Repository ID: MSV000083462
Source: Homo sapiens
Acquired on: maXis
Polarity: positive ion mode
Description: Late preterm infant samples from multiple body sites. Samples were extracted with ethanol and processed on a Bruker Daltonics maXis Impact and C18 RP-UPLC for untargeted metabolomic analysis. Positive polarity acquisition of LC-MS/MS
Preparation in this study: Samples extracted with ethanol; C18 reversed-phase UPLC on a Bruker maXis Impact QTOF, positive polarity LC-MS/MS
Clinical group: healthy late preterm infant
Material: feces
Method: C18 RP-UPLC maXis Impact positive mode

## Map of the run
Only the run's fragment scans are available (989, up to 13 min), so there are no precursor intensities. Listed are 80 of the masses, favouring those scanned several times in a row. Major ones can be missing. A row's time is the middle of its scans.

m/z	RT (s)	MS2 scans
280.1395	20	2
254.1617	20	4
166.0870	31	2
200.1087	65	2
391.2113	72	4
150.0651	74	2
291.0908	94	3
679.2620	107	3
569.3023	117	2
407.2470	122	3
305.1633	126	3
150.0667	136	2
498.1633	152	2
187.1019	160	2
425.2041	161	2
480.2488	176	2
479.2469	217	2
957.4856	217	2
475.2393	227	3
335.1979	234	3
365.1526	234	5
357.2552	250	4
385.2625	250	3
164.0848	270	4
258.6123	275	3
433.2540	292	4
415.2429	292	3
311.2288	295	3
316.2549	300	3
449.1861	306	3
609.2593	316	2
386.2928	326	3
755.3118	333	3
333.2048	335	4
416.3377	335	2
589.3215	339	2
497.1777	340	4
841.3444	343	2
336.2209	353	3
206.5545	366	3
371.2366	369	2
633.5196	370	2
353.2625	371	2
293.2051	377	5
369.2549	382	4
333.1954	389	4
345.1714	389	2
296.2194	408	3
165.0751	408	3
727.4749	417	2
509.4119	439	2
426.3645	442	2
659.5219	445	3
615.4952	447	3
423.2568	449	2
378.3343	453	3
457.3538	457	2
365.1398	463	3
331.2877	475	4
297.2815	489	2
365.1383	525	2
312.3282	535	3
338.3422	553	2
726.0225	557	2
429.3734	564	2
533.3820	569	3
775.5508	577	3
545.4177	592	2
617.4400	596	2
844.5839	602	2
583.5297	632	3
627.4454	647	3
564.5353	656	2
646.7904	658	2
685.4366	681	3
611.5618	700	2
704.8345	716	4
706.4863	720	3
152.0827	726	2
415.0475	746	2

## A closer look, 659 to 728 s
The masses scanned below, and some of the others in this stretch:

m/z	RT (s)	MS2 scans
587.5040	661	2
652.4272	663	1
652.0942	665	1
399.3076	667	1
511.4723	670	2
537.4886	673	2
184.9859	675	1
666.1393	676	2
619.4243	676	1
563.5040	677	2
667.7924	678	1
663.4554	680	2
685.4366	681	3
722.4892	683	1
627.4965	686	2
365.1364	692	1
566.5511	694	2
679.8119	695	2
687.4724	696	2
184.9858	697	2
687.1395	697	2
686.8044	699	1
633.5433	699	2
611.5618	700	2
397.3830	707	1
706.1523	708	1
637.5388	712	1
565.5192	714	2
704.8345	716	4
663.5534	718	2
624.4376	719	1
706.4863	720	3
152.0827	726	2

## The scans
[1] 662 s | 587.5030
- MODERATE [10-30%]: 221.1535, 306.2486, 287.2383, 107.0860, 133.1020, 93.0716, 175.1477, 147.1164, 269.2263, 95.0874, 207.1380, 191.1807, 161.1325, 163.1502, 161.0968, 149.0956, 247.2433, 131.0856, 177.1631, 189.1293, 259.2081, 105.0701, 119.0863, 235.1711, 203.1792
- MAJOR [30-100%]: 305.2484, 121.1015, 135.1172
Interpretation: Ion formula C38H67O4+; adduct and structure open.
Peak assignments:
105.0701 C8H9+
107.0860 C8H11+
119.0863 C9H11+
121.1015 C9H13+
131.0856 C10H11+
133.1020 C10H13+
135.1172 C10H15+
147.1164 C11H15+
161.0968 C11H13O+
161.1325 C12H17+
175.1477 C13H19+
191.1807 C14H23+
203.1792 C15H23+
207.1380 C13H19O2+
221.1535 C14H21O2+
235.1711 C15H23O2+
247.2433 C18H31+
259.2081 C18H27O+
269.2263 C20H29+
287.2383 C20H31O+
305.2484 C20H33O2+

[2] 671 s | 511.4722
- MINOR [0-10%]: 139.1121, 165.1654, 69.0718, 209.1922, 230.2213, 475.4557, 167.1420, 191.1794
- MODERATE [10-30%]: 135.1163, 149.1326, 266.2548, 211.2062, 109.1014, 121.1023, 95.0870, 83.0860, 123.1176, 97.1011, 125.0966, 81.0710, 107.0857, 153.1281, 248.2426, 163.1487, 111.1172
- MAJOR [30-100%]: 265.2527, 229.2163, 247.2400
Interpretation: Ion formula C32H63O4+; adduct and structure open. Class: Fatty Acyls.
Peak assignments:
81.0710 C6H9+
83.0860 C6H11+
97.1011 C7H13+
107.0857 C8H11+
109.1014 C8H13+
111.1172 C8H15+
121.1023 C9H13+
123.1176 C9H15+
125.0966 C8H13O+
139.1121 C9H15O+
149.1326 C11H17+
153.1281 C10H17O+
163.1487 C12H19+
165.1654 C12H21+
191.1794 C14H23+
211.2062 C14H27O+
229.2163 C14H29O2+
265.2527 C18H33O+

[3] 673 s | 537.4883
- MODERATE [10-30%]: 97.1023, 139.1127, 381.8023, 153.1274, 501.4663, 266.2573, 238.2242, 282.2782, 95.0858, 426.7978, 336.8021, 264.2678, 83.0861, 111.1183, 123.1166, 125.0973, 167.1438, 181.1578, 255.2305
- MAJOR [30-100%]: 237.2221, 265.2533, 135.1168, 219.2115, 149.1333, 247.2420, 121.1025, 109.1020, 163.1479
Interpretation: Ion formula C34H65O4+; adduct and structure open. Class: Fatty Acyls.
Peak assignments:
83.0861 C6H11+
95.0858 C7H11+
97.1023 C7H13+
109.1020 C8H13+
121.1025 C9H13+
123.1166 C9H15+
125.0973 C8H13O+
135.1168 C10H15+
139.1127 C9H15O+
149.1333 C11H17+
153.1274 C10H17O+
163.1479 C12H19+
167.1438 C11H19O+
219.2115 C16H27+
237.2221 C16H29O+
247.2420 C18H31+
265.2533 C18H33O+
501.4663 C34H61O2+ (2 H2O lost)

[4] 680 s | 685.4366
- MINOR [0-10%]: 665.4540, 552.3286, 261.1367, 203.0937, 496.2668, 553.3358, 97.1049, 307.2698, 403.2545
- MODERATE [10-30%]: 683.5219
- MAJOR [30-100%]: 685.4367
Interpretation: Ion formula C42H63NaO4P+; adduct and structure open. This ion alone may not settle the call.

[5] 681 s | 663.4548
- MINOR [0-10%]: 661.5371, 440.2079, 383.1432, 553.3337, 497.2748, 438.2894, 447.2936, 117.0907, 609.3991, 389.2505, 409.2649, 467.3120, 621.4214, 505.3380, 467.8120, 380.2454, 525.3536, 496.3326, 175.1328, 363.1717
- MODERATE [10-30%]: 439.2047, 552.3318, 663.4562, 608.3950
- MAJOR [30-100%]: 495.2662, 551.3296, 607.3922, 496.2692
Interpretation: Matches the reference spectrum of Tris(2,4-di-tert-butylphenyl)phosphate. Formula C42H63O4P, ion [M+H]+, structure CC(C)(C)c1ccc(OP(=O)(Oc2ccc(C(C)(C)C)cc2C(C)(C)C)Oc2ccc(C(C)(C)C)cc2C(C)(C)C)c(C(C)(C)C)c1. Compound class: Organic acids and derivatives / Organic phosphoric acids and derivatives.
Peak assignments:
383.1432 C22H24O4P+
439.2047 C26H32O4P+
495.2662 C30H40O4P+ (C12H24 lost)
551.3296 C34H48O4P+ (C8H16 lost)
607.3922 C38H56O4P+ (C4H8 lost)
663.4562 C42H64O4P+ precursor

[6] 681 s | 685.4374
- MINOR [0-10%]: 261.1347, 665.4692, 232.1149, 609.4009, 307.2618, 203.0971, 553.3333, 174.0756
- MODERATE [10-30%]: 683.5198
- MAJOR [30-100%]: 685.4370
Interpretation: Comes out with scan 5, and the two masses fit one molecule, C42H63O4P, as [M+H]+ there and [M+Na]+ here. The ion is then C42H63NaO4P+.

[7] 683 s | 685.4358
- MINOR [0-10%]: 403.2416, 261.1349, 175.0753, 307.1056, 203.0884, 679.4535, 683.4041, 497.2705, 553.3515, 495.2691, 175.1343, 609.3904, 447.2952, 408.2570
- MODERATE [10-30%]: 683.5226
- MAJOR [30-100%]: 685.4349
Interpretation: Comes out with scan 5, and together they fit one molecule, C42H63O4P, as [M+H]+ there and [M+Na]+ here. That would make the ion C42H63NaO4P+.

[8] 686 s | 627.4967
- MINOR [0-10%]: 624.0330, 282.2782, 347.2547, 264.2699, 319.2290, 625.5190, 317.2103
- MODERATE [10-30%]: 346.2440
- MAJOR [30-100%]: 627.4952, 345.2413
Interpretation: Ion C38H68NaO5+, likely [M+Na]+ of C38H68O5; structure open.
Peak assignments:
345.2413 C20H34NaO3+
627.4952 C38H68NaO5+ precursor

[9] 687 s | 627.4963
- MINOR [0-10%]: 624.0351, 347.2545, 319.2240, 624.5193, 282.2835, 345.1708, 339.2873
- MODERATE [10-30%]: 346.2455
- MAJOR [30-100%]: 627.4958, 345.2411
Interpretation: Ion C38H68NaO5+, likely [M+Na]+ of C38H68O5; structure open.
Peak assignments:
319.2240 C18H32NaO3+
345.2411 C20H34NaO3+
627.4958 C38H68NaO5+ precursor

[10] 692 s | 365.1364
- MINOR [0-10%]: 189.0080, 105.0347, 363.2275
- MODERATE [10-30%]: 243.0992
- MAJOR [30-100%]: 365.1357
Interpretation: Tentative composition C20H22NaO5+.
Peak assignments:
105.0347 C7H5O+
243.0992 C13H16NaO3+ (C7H6O2 lost)
365.1357 C20H22NaO5+ precursor

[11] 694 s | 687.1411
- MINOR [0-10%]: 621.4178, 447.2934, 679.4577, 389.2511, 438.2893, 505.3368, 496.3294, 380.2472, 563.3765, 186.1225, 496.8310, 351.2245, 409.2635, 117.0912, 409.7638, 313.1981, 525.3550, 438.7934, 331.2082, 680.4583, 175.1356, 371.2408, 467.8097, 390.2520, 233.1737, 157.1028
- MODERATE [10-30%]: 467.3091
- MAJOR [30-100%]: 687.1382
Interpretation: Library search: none. No formula scored well.

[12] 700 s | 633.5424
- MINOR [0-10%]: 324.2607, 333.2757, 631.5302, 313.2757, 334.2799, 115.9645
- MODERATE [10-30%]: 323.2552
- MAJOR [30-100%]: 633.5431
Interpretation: Tentative composition C40H73O5+. This scan alone may not settle the call.

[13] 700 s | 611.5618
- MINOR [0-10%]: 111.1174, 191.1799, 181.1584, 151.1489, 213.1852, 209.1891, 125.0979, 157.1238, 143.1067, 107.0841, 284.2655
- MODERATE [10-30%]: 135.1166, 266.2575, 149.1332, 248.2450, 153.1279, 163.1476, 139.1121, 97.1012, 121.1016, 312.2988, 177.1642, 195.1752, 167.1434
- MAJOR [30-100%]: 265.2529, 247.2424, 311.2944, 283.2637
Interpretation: Tentative composition C38H75O5+.
Peak assignments:
97.1012 C7H13+
111.1174 C8H15+
121.1016 C9H13+
135.1166 C10H15+
139.1121 C9H15O+
143.1067 C8H15O2+
149.1332 C11H17+
151.1489 C11H19+
153.1279 C10H17O+
157.1238 C9H17O2+
167.1434 C11H19O+
177.1642 C13H21+
181.1584 C12H21O+
191.1799 C14H23+
195.1752 C13H23O+
213.1852 C13H25O2+
247.2424 C18H31+
265.2529 C18H33O+
283.2637 C18H35O2+
311.2944 C20H39O2+

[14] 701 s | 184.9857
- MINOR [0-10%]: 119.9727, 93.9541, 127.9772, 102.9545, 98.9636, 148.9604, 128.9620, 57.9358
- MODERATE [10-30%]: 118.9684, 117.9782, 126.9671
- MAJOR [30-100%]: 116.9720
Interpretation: Reads as inorganic or metal-containing ion.

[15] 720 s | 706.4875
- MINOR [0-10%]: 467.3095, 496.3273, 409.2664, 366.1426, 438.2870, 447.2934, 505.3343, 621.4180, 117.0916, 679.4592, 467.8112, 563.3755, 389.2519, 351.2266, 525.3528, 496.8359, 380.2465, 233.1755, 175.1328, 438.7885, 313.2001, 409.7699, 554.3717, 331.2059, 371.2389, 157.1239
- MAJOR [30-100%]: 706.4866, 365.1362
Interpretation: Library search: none. No formula scored well. Fragments with one fitting formula: 117.0916 C6H13O2+.

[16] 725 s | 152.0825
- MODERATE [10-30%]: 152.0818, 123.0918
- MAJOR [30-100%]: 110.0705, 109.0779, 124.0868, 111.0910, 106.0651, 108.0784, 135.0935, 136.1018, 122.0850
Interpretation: Ion formula C7H10N3O+; adduct and structure open. This scan alone may not settle the call.

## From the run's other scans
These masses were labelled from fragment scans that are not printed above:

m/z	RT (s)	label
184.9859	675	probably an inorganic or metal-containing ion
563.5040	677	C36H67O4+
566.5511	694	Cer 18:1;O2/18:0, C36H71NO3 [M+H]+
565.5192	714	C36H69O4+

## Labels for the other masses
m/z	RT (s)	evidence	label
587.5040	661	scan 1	C38H67O4+
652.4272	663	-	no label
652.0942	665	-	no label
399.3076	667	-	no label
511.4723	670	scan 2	C32H63O4+
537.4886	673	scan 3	C34H65O4+
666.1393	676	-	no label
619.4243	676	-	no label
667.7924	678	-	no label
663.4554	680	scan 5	putatively Tris(2,4-di-tert-butylphenyl)phosphate, C42H63O4P [M+H]+, usually a lab contaminant
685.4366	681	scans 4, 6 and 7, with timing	probably [M+Na]+ of the molecule that gives 663.4554 (putatively Tris(2,4-di-tert-butylphenyl)phosphate), usually a lab contaminant
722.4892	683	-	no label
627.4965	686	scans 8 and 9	probably C38H68O5 [M+Na]+
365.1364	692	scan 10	tentatively C20H22NaO5+
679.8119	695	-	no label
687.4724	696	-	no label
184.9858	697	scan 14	probably an inorganic or metal-containing ion
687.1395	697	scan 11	no label
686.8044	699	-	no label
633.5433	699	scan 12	tentatively C40H73O5+
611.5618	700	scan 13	tentatively C38H75O5+
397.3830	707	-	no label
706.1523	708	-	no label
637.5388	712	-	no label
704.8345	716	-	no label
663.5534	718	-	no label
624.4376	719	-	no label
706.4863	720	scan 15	no label
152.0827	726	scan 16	probably C7H10N3O+

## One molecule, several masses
- At 680 s, 2 masses probably come from one molecule, putatively Tris(2,4-di-tert-butylphenyl)phosphate (C42H63O4P), usually a lab contaminant: 663.4554 [M+H]+ and 685.4366 [M+Na]+.